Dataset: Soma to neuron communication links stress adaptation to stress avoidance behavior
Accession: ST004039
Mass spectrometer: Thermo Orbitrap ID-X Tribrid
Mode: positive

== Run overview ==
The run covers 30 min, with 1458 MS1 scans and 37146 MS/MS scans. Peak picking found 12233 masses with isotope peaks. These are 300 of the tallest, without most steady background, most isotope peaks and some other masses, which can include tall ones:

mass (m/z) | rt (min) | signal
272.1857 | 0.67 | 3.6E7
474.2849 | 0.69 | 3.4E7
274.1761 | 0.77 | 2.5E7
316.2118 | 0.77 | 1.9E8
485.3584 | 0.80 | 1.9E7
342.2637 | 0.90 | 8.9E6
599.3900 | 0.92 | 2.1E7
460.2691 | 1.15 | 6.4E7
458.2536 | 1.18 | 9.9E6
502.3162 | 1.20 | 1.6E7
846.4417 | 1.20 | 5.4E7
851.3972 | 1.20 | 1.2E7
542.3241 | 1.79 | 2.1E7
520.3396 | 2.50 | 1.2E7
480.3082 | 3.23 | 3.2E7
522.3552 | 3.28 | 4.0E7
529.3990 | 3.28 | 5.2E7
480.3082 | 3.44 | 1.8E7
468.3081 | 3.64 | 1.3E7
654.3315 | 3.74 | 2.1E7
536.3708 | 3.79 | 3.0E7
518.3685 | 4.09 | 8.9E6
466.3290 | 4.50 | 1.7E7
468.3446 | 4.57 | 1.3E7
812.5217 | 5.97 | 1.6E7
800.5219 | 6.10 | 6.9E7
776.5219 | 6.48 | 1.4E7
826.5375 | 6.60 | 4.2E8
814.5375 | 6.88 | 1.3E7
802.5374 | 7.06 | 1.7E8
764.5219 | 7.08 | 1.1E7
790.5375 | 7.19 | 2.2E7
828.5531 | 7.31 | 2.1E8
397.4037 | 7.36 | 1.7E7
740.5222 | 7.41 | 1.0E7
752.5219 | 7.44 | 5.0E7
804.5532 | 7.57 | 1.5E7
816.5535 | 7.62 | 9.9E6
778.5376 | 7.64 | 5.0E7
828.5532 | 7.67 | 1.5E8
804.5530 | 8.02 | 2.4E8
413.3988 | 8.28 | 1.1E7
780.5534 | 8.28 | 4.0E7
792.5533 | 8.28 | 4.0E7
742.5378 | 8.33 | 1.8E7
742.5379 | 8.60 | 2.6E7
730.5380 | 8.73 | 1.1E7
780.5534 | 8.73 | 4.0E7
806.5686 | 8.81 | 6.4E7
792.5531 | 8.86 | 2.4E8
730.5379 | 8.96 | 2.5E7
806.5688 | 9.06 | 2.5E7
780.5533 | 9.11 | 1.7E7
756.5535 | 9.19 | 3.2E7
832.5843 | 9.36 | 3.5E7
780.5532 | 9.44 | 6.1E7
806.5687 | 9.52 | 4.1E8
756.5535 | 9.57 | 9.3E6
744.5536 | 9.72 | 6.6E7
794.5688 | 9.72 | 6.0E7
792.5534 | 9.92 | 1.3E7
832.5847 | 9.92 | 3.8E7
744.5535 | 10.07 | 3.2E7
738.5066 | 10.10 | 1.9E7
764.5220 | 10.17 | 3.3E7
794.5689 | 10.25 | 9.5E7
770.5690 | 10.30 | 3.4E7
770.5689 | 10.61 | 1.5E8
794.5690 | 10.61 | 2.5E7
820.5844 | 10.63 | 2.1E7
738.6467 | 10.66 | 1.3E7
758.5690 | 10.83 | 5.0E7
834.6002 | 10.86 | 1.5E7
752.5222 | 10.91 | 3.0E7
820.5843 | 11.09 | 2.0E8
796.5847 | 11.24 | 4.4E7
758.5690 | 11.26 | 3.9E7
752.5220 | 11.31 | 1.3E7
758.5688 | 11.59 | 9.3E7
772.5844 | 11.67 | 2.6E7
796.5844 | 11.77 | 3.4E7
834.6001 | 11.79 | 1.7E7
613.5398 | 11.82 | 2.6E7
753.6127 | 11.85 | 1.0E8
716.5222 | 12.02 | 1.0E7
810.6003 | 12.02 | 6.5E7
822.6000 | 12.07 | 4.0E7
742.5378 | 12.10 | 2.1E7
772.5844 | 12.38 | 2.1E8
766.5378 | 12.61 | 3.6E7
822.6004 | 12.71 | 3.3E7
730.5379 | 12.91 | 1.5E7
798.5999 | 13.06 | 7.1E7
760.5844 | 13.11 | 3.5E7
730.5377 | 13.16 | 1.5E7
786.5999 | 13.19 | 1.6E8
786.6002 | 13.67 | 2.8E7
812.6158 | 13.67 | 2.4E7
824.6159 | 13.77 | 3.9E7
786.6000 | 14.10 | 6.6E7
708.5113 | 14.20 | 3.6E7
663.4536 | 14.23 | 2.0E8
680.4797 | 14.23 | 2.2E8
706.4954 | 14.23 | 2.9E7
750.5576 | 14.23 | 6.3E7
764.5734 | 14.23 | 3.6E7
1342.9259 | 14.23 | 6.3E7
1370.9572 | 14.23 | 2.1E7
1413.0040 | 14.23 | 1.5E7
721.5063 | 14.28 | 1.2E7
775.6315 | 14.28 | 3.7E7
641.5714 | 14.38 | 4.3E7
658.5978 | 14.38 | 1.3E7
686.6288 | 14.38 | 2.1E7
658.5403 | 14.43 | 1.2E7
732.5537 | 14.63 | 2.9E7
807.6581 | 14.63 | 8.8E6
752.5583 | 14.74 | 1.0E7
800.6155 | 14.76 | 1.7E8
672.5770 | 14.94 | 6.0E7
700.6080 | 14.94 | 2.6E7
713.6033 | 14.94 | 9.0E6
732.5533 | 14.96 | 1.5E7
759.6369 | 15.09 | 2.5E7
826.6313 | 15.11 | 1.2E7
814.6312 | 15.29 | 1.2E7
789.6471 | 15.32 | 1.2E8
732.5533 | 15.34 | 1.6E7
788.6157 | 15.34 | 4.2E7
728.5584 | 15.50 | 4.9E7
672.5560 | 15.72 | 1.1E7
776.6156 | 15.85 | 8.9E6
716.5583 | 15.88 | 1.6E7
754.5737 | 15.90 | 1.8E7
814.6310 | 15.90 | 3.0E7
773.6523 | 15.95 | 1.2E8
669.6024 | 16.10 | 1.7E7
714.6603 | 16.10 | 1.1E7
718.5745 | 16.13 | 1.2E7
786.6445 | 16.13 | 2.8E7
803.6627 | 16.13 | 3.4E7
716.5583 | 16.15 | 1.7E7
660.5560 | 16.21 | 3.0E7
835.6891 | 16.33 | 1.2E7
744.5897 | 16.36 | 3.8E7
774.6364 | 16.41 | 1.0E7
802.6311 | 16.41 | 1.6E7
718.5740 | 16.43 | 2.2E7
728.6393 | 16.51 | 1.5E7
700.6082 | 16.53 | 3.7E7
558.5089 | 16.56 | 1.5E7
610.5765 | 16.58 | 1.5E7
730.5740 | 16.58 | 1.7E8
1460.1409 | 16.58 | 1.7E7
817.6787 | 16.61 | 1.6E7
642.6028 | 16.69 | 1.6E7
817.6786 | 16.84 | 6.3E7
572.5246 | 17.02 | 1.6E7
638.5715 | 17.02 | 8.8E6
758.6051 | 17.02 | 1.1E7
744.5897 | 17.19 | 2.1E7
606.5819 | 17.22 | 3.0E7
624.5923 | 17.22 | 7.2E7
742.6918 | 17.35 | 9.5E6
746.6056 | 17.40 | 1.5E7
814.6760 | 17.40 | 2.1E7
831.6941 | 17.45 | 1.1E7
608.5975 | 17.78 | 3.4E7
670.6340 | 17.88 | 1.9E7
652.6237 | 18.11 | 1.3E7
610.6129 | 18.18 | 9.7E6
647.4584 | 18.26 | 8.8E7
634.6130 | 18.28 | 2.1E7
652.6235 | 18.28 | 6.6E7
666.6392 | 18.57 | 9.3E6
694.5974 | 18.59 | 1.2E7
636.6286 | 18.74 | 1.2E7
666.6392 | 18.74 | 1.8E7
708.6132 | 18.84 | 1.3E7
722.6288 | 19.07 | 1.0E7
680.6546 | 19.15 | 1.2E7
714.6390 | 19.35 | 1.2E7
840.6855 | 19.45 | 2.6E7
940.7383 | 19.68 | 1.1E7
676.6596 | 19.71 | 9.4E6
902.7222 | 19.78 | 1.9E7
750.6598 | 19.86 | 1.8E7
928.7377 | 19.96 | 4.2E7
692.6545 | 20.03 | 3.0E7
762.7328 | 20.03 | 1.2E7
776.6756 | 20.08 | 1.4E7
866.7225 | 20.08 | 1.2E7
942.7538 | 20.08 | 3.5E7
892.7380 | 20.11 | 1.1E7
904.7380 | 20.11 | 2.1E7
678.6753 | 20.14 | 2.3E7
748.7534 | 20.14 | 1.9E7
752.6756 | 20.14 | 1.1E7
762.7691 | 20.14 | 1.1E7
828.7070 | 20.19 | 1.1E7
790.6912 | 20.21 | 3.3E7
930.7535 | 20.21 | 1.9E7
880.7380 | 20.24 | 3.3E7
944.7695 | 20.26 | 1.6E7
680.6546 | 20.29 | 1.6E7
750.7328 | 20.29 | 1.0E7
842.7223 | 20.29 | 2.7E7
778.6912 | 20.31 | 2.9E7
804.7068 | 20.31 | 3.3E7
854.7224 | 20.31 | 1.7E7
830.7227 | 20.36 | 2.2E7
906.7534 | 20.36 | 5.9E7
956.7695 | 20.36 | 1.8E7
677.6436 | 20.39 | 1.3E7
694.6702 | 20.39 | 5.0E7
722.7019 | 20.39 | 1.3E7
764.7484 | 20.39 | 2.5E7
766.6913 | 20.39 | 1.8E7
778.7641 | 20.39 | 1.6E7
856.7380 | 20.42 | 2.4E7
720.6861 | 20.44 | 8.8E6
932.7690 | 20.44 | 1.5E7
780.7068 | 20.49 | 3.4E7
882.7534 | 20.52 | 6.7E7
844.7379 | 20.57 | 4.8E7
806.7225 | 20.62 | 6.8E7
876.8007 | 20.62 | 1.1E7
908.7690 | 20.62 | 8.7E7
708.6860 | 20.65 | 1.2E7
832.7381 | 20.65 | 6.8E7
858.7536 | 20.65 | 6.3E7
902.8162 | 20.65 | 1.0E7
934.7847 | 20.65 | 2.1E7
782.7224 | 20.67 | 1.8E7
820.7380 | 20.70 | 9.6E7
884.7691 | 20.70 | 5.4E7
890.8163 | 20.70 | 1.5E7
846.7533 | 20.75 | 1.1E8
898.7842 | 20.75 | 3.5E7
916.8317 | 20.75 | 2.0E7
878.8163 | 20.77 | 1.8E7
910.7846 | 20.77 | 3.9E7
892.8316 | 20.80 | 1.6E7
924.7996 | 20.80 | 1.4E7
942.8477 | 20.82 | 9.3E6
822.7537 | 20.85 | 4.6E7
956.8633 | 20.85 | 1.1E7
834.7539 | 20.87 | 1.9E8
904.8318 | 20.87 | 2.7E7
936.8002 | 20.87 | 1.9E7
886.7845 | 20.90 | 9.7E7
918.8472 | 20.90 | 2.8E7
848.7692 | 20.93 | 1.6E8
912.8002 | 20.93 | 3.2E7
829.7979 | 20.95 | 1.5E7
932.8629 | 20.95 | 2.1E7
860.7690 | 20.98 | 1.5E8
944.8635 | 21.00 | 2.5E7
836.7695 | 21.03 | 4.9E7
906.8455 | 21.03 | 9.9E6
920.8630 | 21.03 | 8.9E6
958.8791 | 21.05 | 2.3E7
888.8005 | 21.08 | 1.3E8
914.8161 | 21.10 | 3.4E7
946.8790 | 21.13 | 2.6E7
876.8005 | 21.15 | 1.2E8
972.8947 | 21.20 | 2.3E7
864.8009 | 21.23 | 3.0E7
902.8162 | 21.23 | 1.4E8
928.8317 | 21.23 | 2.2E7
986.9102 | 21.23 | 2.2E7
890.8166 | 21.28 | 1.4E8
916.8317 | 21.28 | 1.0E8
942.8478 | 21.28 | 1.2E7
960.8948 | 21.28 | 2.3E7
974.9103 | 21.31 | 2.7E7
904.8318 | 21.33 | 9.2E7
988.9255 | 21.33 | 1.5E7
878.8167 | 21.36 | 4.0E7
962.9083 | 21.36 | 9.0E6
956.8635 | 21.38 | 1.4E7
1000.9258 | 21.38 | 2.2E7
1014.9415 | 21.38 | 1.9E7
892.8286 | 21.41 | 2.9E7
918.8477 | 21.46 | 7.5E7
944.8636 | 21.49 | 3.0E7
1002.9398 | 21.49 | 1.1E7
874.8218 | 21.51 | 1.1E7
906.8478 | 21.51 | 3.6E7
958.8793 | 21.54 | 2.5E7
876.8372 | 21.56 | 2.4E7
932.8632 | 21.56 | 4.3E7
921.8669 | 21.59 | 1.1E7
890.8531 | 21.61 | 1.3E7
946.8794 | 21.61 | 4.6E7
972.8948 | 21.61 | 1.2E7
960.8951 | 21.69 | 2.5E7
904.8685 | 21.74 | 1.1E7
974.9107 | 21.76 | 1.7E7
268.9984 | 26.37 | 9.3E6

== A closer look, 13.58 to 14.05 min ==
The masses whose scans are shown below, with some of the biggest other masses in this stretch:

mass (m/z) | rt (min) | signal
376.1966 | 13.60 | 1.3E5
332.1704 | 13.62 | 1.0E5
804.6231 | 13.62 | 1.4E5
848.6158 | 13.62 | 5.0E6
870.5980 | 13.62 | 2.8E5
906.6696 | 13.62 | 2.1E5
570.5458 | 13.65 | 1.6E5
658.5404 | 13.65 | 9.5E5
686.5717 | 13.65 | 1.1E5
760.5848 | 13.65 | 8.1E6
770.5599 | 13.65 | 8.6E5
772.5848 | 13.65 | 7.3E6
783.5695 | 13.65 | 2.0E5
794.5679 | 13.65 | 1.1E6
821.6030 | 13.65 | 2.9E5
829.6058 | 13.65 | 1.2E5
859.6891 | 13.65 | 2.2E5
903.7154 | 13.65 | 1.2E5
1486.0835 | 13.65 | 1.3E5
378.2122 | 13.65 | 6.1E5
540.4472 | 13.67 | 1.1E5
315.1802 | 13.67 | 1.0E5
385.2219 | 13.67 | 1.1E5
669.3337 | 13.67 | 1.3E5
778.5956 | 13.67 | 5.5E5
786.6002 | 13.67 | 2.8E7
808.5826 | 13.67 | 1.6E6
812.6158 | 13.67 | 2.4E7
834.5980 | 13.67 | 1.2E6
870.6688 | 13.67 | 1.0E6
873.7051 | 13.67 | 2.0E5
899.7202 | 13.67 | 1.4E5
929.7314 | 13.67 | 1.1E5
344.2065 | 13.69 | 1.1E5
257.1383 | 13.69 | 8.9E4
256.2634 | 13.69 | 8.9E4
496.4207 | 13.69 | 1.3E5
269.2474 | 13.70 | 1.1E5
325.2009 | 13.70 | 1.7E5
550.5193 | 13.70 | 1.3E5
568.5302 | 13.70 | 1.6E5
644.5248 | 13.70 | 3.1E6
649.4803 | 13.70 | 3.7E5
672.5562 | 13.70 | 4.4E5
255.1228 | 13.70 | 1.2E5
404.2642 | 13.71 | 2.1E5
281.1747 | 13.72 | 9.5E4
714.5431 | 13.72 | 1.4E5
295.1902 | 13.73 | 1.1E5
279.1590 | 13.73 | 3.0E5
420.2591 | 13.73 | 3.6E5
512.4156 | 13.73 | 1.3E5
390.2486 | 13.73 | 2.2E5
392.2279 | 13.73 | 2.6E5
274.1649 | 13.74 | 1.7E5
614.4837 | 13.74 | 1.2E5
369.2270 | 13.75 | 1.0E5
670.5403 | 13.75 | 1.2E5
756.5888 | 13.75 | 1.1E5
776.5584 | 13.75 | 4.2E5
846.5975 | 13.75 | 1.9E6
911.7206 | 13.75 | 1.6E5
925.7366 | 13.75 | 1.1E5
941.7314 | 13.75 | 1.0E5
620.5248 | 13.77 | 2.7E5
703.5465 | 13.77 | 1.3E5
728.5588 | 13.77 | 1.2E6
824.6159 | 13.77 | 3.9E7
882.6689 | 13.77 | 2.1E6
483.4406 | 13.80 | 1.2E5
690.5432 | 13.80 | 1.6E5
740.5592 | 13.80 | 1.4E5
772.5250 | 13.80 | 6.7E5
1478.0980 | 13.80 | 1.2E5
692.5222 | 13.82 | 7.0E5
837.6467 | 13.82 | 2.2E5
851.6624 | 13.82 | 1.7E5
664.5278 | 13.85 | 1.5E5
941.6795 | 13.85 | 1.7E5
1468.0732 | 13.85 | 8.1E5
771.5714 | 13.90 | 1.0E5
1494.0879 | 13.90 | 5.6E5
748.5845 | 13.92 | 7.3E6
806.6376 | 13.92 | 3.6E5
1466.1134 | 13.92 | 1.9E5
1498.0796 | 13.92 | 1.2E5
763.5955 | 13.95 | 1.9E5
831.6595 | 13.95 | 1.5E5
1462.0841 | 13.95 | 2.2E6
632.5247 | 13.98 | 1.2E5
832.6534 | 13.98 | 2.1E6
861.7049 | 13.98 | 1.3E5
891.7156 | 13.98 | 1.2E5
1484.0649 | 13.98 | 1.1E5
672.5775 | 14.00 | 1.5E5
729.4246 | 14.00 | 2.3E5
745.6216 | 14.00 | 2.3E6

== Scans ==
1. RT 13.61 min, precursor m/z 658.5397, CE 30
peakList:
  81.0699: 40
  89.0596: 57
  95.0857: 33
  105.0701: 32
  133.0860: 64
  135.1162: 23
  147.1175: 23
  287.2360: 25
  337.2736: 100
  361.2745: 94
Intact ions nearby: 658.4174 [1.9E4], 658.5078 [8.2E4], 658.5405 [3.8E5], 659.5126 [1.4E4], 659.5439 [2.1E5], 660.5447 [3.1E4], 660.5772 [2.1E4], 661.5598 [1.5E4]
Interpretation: [M+NH4]+ of DG 18:2_20:4, C41H68O5 (rule-based lipid annotation).
Annotated peaks:
- m/z 337.2736 C21H37O3+
- m/z 287.2360 C20H31O+
- m/z 147.1175 C11H15+
- m/z 135.1162 C10H15+
- m/z 105.0701 C8H9+
- m/z 95.0857 C7H11+
- m/z 81.0699 C6H9+

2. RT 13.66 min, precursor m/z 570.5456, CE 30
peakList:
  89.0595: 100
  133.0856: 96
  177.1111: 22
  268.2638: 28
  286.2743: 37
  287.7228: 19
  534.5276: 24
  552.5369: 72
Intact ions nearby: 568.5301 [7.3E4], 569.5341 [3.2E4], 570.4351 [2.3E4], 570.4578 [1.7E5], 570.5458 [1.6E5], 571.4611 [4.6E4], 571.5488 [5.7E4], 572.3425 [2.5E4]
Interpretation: Likely formula C35H71NO4 ([M+H]+, ion C35H72NO4+). Confidence 0.95.
Annotated peaks:
- m/z 286.2743 C17H36NO2+
- m/z 268.2638 C17H34NO+

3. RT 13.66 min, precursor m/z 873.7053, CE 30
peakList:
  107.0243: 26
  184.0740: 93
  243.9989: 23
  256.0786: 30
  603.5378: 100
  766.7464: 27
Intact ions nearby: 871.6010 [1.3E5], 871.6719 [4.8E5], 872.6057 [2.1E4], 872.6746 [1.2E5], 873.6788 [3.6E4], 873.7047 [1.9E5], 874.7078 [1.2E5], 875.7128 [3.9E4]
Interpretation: Best ion formula, uncertain: C49H98N2O8P+.

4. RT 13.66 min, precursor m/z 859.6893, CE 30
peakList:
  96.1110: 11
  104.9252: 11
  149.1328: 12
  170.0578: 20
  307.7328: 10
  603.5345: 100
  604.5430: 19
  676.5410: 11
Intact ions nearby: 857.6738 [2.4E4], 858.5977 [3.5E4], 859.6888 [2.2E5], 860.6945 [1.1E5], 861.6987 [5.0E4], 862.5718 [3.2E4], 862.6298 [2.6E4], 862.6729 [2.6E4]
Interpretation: Probably PC 40:2, C48H92NO8P, as [M+NH4]+. This scan alone may not settle the call. Confidence 0.73.
Annotated peaks:
- m/z 604.5430 C35H75NO4P+
- m/z 603.5345 C39H71O4+
- m/z 170.0578 C4H13NO4P+
- m/z 149.1328 C11H17+

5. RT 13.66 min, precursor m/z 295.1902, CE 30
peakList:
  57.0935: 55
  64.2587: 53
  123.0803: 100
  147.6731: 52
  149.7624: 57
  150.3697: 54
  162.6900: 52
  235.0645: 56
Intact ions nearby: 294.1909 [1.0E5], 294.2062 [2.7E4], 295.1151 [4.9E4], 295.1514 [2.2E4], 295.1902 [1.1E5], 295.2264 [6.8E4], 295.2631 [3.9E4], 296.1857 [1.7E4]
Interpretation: Best ion formula, uncertain: C17H27O4+. This scan alone may not settle the call. Much of the strong signal is not assigned to this ion. The spectrum may be mixed.

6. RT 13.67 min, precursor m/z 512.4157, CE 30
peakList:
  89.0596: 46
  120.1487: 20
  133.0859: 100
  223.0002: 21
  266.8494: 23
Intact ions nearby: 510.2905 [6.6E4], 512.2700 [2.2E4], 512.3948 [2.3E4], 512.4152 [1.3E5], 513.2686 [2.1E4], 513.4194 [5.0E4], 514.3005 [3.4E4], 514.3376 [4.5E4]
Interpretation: Likely formula C26H54O8 ([M+NH4]+, ion C26H58NO8+). Confidence 0.72.
Ranked candidates for C26H54O8 [M+NH4]+:
- Dodecylheptaglycol, CCCCCCCCCCCCOCCOCCOCCOCCOCCOCCOCCO (0.34)
- CCCCCCOCCOCCOCCOCCOCCOCCOCCOCCCCCC (0.12)
- CCCCCCCOCCOCCOCCOCCOCCOCCOCCOCCCCC (0.09)
- not listed (0.45)
Annotated peaks:
- m/z 133.0859 C6H13O3+
- m/z 89.0596 C4H9O2+

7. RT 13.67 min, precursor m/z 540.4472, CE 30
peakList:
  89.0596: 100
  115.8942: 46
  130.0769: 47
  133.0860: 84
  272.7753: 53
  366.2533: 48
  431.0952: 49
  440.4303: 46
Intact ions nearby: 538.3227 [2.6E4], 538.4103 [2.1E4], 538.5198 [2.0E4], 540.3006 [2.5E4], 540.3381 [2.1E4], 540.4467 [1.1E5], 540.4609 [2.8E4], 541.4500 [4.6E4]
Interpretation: Composition C28H62NO8+; not identified further. This scan alone may not settle the call.

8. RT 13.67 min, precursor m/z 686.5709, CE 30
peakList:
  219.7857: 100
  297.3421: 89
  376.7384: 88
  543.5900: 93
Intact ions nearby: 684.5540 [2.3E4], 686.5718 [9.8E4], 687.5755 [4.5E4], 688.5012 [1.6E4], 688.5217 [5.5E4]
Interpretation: Reads as inorganic or metal-containing ion. Confidence 0.65.

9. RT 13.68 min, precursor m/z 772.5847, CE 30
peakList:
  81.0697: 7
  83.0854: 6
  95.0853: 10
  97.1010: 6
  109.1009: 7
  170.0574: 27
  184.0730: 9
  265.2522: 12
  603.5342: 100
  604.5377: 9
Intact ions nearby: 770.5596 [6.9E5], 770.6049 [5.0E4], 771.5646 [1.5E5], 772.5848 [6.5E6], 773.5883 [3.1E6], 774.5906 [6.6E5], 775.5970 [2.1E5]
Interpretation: Likely formula C43H82NO8P ([M+H]+, ion C43H83NO8P+). Confidence 0.99. Class: Glycerophospholipids.
Ranked candidates for C43H82NO8P [M+H]+:
- CCCCCCCCC=CCCCCCCCC(=O)OCC(COP(=O)(O)OCCN(C)C)OC(=O)CCCCCCCC=CCCCCCCCC (0.12)
- not listed (0.88)
Annotated peaks:
- m/z 603.5342 C39H71O4+ loss of C4H12NO4P
- m/z 265.2522 C18H33O+
- m/z 184.0730 C5H15NO4P+
- m/z 170.0574 C4H13NO4P+
- m/z 109.1009 C8H13+
- m/z 97.1010 C7H13+
- m/z 95.0853 C7H11+
- m/z 83.0854 C6H11+
- m/z 81.0697 C6H9+

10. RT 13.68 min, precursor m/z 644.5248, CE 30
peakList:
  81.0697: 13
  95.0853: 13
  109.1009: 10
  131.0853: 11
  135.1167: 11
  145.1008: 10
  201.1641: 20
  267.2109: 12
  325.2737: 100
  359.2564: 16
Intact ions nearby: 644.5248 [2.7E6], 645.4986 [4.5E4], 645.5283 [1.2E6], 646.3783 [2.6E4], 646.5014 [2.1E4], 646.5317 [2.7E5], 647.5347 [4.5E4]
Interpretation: Likely formula C40H66O5 ([M+NH4]+, ion C40H70NO5+). Confidence 1.00. Class: Glycerolipids.
Annotated peaks:
- m/z 359.2564 C23H35O3+
- m/z 325.2737 C20H37O3+
- m/z 267.2109 C20H27+
- m/z 201.1641 C15H21+
- m/z 145.1008 C11H13+
- m/z 135.1167 C10H15+
- m/z 131.0853 C10H11+
- m/z 109.1009 C8H13+
- m/z 95.0853 C7H11+
- m/z 81.0697 C6H9+

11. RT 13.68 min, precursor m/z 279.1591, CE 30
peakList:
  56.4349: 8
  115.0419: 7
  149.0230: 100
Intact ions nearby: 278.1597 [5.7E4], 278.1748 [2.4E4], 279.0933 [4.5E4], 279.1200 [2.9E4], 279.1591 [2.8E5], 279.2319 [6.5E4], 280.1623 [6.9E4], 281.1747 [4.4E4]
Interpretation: Likely formula C16H22O4 ([M+H]+, ion C16H23O4+). This scan alone may not settle the call. Confidence 0.75.
Ranked candidates for C16H22O4 [M+H]+:
- Dibutyl phthalate, CCCCOC(=O)c1ccccc1C(=O)OCCCC (0.29)
- Diisobutyl phthalate, CC(C)COC(=O)c1ccccc1C(=O)OCC(C)C (0.15)
- Octyl hydrogen phthalate, CCCCCCCCOC(=O)c1ccccc1C(=O)O (0.03)
- not listed (0.53)
Annotated peaks:
- m/z 149.0230 C8H5O3+ loss of C8H18O

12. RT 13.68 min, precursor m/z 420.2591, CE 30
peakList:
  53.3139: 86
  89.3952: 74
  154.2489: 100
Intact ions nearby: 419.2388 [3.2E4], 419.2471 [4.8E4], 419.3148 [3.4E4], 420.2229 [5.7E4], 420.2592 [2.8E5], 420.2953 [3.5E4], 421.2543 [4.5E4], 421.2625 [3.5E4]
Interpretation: Best ion formula, uncertain: C20H38NO8+. This scan alone may not settle the call. Much of the strong signal is not assigned to this ion.

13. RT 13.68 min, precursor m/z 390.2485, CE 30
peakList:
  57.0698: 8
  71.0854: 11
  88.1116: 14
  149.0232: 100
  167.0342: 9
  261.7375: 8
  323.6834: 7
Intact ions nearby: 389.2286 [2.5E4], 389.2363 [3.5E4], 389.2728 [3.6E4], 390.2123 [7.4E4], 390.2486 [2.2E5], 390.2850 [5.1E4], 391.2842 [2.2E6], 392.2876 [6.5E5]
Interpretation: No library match. No formula scored well. Fragments with one fitting formula: 88.1116 C5H14N+, 71.0854 C5H11+, 57.0698 C4H9+.

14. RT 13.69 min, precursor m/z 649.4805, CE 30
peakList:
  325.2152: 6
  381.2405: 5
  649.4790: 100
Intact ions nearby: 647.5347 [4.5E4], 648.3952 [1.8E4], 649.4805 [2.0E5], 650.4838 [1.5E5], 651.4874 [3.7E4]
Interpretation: Elutes with scan 10, and together they fit one molecule, C40H66O5, as [M+NH4]+ there and [M+Na]+ here. So this ion is probably C40H66NaO5+.
Annotated peaks:
- m/z 649.4790 C40H66NaO5+ (precursor)
- m/z 381.2405 C25H33O3+
- m/z 325.2152 C22H29O2+

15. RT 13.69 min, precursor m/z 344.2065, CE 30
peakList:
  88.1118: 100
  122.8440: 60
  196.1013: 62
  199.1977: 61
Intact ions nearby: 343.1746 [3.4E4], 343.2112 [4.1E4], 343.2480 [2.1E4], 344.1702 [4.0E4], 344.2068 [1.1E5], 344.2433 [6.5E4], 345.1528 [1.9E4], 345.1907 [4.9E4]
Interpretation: Best ion formula, uncertain: C17H30NO6+. Another ion of the same compound would help confirm this. Much of the strong signal is not assigned to this ion. The spectrum may be mixed.

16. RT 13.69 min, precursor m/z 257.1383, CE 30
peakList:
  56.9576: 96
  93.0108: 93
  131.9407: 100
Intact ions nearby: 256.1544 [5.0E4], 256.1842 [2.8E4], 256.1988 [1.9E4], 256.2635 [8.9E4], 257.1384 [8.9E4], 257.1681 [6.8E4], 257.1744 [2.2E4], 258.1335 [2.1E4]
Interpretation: Composition C13H21O5+; not identified further. Another ion of the same compound would help confirm this. The spectrum may be mixed.

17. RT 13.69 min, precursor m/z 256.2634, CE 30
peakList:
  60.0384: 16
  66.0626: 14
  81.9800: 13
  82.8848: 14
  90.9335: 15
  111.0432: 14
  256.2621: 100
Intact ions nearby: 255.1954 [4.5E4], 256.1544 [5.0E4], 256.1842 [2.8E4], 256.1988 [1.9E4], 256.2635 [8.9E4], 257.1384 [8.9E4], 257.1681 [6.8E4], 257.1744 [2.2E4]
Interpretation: Best ion formula, uncertain: C16H34NO+. The spectrum may be mixed.

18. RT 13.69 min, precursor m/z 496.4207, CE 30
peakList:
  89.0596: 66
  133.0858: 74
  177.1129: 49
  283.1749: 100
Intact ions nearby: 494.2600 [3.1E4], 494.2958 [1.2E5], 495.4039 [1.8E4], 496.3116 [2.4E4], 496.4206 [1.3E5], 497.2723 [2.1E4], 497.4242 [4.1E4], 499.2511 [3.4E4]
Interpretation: Likely formula C26H54O7 ([M+NH4]+, ion C26H58NO7+). Confidence 0.91. Class: Organooxygen compounds.
Annotated peaks:
- m/z 283.1749 C12H27O7+

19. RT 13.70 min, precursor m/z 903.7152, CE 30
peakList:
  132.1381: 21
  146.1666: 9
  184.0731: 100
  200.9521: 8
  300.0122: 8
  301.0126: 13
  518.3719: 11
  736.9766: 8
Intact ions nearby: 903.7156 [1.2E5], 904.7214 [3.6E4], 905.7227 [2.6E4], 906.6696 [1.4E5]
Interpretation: Tentatively the lipid PC 42:2;O (C50H96NO9P, [M+NH4]+). Confidence 0.62.
Annotated peaks:
- m/z 184.0731 C5H15NO4P+
- m/z 132.1381 C7H18NO+

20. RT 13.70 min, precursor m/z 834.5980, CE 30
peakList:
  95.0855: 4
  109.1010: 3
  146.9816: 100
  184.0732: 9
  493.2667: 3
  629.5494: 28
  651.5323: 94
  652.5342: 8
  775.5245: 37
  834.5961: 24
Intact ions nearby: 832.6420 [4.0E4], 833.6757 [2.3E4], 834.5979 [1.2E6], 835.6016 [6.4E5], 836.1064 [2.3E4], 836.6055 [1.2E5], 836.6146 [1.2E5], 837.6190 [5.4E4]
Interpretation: Best ion formula, uncertain: C46H86NNaO8P+. Confidence 0.59.
Annotated peaks:
- m/z 834.5961 C46H86NNaO8P+ (precursor)
- m/z 775.5245 C43H77NaO8P+ loss of C3H9N
- m/z 629.5494 C41H73O4+
- m/z 146.9816 C2H5NaO4P+
- m/z 95.0855 C7H11+

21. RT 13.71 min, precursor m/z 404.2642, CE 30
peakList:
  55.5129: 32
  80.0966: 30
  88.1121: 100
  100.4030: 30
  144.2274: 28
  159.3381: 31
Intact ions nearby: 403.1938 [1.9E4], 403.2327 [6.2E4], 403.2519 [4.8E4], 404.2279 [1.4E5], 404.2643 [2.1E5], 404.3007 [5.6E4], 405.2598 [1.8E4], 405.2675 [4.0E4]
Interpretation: Best ion formula, uncertain: C20H38NO7+. This scan alone may not settle the call. Much of the strong signal is not assigned to this ion.

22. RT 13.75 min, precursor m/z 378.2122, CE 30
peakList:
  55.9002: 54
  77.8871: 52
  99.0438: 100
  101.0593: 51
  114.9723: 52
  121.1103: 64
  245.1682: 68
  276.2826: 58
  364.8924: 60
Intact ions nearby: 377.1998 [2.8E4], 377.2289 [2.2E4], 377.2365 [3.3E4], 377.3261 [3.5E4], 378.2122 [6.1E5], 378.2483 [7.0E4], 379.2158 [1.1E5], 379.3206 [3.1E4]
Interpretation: Best ion formula, uncertain: C17H32NO8+. This scan alone may not settle the call. Much of the strong signal is not assigned to this ion.

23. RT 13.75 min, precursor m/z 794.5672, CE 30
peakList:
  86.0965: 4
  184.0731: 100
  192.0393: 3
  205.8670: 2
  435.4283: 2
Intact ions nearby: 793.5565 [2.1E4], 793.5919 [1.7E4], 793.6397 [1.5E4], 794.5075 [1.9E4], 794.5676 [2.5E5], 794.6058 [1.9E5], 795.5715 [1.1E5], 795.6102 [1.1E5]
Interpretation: Likely formula C45H80NO8P ([M+H]+, ion C45H81NO8P+). Confidence 0.90. Class: Glycerophospholipids. This scan alone may not settle the call.
Annotated peaks:
- m/z 184.0731 C5H15NO4P+

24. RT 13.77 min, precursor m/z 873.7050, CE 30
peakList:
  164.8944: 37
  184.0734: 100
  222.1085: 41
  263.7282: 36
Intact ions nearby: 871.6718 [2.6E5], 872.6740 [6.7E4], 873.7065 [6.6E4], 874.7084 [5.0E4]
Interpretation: Best ion formula, uncertain: C49H98N2O8P+.

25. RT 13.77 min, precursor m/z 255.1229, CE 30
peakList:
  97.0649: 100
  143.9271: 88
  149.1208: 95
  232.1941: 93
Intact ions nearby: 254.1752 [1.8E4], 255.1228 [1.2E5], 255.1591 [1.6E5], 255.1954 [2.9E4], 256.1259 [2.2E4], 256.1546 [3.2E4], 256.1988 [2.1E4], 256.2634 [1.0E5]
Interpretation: Best ion formula, uncertain: C13H19O5+. This scan alone may not settle the call. Much of the strong signal is not assigned to this ion. The spectrum may be mixed.

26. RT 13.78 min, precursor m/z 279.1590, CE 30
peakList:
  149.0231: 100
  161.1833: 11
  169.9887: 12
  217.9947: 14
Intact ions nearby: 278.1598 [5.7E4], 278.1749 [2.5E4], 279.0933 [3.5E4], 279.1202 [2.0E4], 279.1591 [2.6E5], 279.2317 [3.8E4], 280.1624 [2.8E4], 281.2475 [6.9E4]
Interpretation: Best ion formula, uncertain: C16H23O4+. Confidence 0.89.
Ranked candidates for C16H22O4 [M+H]+:
- Dibutyl phthalate, CCCCOC(=O)c1ccccc1C(=O)OCCCC (0.26)
- Diisobutyl phthalate, CC(C)COC(=O)c1ccccc1C(=O)OCC(C)C (0.04)
- Octyl hydrogen phthalate, CCCCCCCCOC(=O)c1ccccc1C(=O)O (0.04)
- not listed (0.66)
Annotated peaks:
- m/z 149.0231 C8H5O3+ loss of C8H18O

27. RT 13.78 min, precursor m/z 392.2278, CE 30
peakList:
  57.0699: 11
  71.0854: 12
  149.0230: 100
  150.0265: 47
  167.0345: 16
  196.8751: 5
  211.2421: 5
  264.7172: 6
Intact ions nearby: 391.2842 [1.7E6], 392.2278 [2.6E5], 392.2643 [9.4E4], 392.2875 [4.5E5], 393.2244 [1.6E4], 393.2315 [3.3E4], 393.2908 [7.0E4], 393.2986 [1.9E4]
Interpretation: Best ion formula, uncertain: C18H34NO8+. This spectrum alone may not be enough to confirm it. Confidence 0.73. The spectrum may be mixed.
Annotated peaks:
- m/z 211.2421 C15H31+ loss of C3H3NO8
- m/z 167.0345 C8H7O4+
- m/z 149.0230 C8H5O3+
- m/z 71.0854 C5H11+
- m/z 57.0699 C4H9+

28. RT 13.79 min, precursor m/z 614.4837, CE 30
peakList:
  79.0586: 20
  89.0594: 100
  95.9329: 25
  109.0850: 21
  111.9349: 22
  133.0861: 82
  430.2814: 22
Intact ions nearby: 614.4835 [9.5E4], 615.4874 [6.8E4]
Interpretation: Best ion formula, uncertain: C31H68NO10+. Confidence 0.69.
Ranked candidates for C31H64O10 [M+NH4]+:
- CCCCCCCCCCCCCOCCOCCOCCOCCOCCOCCOCCOCCOCCO (0.16)
- not listed (0.84)
Annotated peaks:
- m/z 133.0861 C6H13O3+
- m/z 89.0594 C4H9O2+

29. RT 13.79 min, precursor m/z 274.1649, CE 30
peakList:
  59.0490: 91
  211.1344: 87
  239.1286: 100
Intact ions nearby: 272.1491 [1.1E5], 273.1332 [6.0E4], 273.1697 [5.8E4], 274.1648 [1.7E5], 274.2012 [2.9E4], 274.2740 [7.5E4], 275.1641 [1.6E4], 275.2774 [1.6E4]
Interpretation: Composition C13H24NO5+; not identified further. This scan alone may not settle the call.

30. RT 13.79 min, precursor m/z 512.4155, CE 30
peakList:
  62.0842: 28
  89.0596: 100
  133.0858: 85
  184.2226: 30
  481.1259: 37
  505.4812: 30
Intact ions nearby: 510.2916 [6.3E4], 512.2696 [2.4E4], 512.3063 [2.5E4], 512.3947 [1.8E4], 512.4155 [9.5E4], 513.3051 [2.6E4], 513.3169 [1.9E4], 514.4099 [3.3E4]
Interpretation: Likely formula C26H54O8 ([M+NH4]+, ion C26H58NO8+). Confidence 0.72.
Ranked candidates for C26H54O8 [M+NH4]+:
- Dodecylheptaglycol, CCCCCCCCCCCCOCCOCCOCCOCCOCCOCCOCCO (0.39)
- CCCCCCOCCOCCOCCOCCOCCOCCOCCOCCCCCC (0.06)
- CCCCCCCOCCOCCOCCOCCOCCOCCOCCOCCCCC (0.04)
- not listed (0.51)
Annotated peaks:
- m/z 133.0858 C6H13O3+
- m/z 89.0596 C4H9O2+

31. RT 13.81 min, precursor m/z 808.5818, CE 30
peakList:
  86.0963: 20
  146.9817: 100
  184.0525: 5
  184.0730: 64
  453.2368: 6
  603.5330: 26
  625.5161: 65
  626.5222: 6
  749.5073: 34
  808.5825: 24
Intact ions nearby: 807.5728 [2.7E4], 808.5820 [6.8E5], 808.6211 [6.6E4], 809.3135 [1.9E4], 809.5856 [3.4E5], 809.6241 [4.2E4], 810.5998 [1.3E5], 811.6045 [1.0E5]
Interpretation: Likely formula C44H84NO8P ([M+Na]+, ion C44H84NNaO8P+). Confidence 0.71.
Annotated peaks:
- m/z 808.5825 C44H84NNaO8P+ (precursor)
- m/z 749.5073 C41H75NaO8P+ loss of C3H9N
- m/z 603.5330 C39H71O4+
- m/z 453.2368 C22H39NaO6P+
- m/z 146.9817 C2H5NaO4P+
- m/z 86.0963 C5H12N+

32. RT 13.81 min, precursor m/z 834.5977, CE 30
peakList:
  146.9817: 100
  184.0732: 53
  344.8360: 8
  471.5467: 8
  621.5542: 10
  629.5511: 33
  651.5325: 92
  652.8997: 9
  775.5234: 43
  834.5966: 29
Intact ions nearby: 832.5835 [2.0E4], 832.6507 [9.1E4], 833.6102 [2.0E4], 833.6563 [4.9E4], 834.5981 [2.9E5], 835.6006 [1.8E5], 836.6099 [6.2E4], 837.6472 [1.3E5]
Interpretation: Best ion formula, uncertain: C46H86NNaO8P+. Confidence 0.59.
Annotated peaks:
- m/z 834.5966 C46H86NNaO8P+ (precursor)
- m/z 775.5234 C43H77NaO8P+ loss of C3H9N
- m/z 146.9817 C2H5NaO4P+

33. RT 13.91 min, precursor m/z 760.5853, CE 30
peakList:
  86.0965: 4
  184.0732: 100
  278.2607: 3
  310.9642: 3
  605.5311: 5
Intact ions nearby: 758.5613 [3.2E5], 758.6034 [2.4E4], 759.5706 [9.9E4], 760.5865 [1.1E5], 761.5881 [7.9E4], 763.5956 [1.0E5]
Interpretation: phosphatidylcholine; PC 34:1; C42H82NO8P; [M+H]+.
Annotated peaks:
- m/z 184.0732 C5H15NO4P+

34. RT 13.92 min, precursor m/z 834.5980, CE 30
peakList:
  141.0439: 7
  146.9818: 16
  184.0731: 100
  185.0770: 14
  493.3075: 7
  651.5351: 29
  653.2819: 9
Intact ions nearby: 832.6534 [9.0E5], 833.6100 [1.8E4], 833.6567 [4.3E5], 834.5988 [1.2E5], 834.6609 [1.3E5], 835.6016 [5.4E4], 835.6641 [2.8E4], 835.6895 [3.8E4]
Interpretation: Likely formula C48H84NO8P ([M+H]+, ion C48H85NO8P+). Confidence 0.94.
Annotated peaks:
- m/z 651.5351 C43H71O4+ loss of C5H14NO4P
- m/z 493.3075 C28H46O5P+
- m/z 184.0731 C5H15NO4P+

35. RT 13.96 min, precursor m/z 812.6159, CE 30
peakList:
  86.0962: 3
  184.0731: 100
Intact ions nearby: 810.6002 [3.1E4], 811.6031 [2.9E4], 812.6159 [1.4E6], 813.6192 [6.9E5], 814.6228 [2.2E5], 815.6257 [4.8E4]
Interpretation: Lipid PC 38:3 (C46H86NO8P, [M+H]+); chains and positions are not fixed. Confidence 0.96.
Annotated peaks:
- m/z 184.0731 C5H15NO4P+

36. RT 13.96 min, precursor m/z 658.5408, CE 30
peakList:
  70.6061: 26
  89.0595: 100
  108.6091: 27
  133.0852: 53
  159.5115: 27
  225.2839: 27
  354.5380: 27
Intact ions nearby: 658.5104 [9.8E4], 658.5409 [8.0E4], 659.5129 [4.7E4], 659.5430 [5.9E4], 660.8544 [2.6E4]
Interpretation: Likely formula C41H68O5 ([M+NH4]+, ion C41H72NO5+). Confidence 0.91. Class: Glycerolipids. This scan alone may not settle the call. The spectrum may be mixed.

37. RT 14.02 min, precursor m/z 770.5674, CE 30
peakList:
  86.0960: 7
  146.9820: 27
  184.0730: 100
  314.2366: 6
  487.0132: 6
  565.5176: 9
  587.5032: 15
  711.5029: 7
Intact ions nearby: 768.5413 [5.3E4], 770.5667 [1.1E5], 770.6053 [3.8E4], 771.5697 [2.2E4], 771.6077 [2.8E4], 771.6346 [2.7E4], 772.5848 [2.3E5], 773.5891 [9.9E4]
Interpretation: Composition C41H82NNaO8P+; not identified further. Confidence 0.95. Class: Glycerophospholipids. Another ion of the same compound would help confirm this.
Annotated peaks:
- m/z 587.5032 C38H67O4+
- m/z 565.5176 C36H69O4+
- m/z 146.9820 C2H5NaO4P+
- m/z 86.0960 C5H12N+

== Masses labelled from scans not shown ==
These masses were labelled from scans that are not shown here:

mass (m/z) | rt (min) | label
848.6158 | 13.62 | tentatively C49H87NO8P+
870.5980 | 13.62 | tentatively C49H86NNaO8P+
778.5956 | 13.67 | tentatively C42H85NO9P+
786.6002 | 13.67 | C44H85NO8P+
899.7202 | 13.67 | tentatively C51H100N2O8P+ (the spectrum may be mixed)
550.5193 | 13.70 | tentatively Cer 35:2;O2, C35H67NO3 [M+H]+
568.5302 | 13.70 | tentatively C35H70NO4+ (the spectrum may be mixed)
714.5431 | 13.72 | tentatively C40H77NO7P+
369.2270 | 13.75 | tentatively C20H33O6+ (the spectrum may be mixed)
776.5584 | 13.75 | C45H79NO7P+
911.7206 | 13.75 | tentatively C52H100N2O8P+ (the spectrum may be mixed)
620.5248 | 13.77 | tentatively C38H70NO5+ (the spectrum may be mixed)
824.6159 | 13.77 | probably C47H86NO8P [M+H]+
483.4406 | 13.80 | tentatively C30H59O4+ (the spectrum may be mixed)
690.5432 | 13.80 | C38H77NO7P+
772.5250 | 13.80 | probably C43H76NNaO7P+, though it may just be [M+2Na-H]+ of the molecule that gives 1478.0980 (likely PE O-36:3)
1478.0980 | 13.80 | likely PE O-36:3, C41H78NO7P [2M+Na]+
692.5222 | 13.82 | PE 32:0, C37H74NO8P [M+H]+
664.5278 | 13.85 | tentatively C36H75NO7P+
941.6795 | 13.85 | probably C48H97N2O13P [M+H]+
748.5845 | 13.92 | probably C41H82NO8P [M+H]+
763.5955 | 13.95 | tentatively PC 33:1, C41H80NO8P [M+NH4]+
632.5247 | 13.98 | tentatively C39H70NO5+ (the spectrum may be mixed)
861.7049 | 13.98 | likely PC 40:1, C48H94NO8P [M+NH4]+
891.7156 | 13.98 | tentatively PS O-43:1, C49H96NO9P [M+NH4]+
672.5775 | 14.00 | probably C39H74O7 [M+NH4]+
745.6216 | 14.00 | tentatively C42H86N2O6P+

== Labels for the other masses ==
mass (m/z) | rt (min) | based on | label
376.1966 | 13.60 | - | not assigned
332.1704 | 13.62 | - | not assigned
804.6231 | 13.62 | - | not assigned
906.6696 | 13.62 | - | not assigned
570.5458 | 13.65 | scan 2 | probably C35H71NO4 [M+H]+
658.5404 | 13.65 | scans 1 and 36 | DG 18:2_20:4, C41H68O5 [M+NH4]+
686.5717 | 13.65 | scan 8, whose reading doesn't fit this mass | not assigned
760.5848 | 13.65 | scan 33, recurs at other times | PC 34:1, C42H82NO8P [M+H]+ (perhaps background, or a peak's tail)
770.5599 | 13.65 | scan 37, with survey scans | probably an isotope peak of 768.5535, and not the ion that its scan alone suggests
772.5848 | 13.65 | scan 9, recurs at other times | probably C43H82NO8P [M+H]+ (perhaps background, or a peak's tail)
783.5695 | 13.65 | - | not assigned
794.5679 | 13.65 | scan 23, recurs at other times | probably C45H80NO8P [M+H]+ (perhaps background, or a peak's tail)
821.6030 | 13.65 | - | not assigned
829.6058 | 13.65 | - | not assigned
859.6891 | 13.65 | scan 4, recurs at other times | likely PC 40:2, C48H92NO8P [M+NH4]+ (perhaps background, or a peak's tail)
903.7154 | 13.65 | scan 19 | tentatively PC 42:2;O, C50H96NO9P [M+NH4]+
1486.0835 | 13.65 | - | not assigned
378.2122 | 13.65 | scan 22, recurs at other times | tentatively C17H32NO8+ (the spectrum may be mixed) (perhaps background, or a peak's tail)
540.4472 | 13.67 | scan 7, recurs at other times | probably C28H62NO8+ (perhaps background, or a peak's tail)
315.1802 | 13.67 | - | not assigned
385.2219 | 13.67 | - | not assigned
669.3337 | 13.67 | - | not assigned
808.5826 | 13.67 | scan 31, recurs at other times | probably C44H84NO8P [M+Na]+ (perhaps background, or a peak's tail)
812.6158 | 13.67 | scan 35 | PC 38:3, C46H86NO8P [M+H]+
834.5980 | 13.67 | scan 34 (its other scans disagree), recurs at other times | probably C48H84NO8P [M+H]+ (perhaps background, or a peak's tail)
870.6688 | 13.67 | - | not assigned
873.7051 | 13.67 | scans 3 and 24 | tentatively C49H98N2O8P+
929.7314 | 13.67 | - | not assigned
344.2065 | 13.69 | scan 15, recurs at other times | tentatively C17H30NO6+ (the spectrum may be mixed) (perhaps background, or a peak's tail)
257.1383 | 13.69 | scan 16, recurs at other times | probably C13H21O5+ (the spectrum may be mixed) (perhaps background, or a peak's tail)
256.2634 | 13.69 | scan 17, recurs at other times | tentatively C16H34NO+ (the spectrum may be mixed) (perhaps background, or a peak's tail)
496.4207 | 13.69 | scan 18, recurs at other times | probably C26H54O7 [M+NH4]+ (perhaps background, or a peak's tail)
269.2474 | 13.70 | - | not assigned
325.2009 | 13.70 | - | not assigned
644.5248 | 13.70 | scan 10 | probably C40H66O5 [M+NH4]+
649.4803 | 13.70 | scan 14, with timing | probably [M+Na]+ of the molecule that gives 644.5248 (C40H66O5)
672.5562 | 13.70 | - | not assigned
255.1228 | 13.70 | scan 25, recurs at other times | tentatively C13H19O5+ (the spectrum may be mixed) (perhaps background, or a peak's tail)
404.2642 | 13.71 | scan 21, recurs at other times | tentatively C20H38NO7+ (the spectrum may be mixed) (perhaps background, or a peak's tail)
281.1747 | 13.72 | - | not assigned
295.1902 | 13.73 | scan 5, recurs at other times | tentatively C17H27O4+ (the spectrum may be mixed) (perhaps background, or a peak's tail)
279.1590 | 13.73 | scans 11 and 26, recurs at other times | probably C16H22O4 [M+H]+ (perhaps background, or a peak's tail)
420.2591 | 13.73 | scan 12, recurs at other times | tentatively C20H38NO8+ (the spectrum may be mixed) (perhaps background, or a peak's tail)
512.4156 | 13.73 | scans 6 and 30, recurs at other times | probably C26H54O8 [M+NH4]+ (perhaps background, or a peak's tail)
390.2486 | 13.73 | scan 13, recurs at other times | not assigned (perhaps background, or a peak's tail)
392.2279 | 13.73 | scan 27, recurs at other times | tentatively C18H34NO8+ (the spectrum may be mixed) (perhaps background, or a peak's tail)
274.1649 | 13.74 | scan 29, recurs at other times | probably C13H24NO5+ (perhaps background, or a peak's tail)
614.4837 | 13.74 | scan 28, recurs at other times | tentatively C31H68NO10+ (perhaps background, or a peak's tail)
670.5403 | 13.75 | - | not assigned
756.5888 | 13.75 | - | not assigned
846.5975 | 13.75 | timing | probably [M+Na]+ of the molecule that gives 824.6159 (C47H86NO8P)
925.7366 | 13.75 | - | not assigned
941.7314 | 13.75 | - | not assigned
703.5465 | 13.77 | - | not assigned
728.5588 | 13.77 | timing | probably [M+H]+ of the molecule that gives 1478.0980 (likely PE O-36:3)
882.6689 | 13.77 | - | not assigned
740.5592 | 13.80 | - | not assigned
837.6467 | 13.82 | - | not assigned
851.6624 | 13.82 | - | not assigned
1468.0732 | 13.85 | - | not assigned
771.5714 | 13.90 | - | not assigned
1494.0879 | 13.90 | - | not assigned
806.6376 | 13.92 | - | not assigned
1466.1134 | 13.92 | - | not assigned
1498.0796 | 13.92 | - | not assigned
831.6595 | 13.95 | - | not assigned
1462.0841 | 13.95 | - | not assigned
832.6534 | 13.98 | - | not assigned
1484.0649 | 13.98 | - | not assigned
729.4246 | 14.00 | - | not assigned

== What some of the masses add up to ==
- At 13.70 min, 2 masses probably come from one molecule, C40H66O5: 644.5248 [M+NH4]+ and 649.4803 [M+Na]+.
- At 13.77 min, 2 masses probably come from one molecule, C47H86NO8P: 824.6159 [M+H]+ and 846.5975 [M+Na]+.
- At 13.80 min, 2 masses probably come from one molecule, likely PE O-36:3 (C41H78NO7P): 1478.0980 [2M+Na]+ and 728.5588 [M+H]+.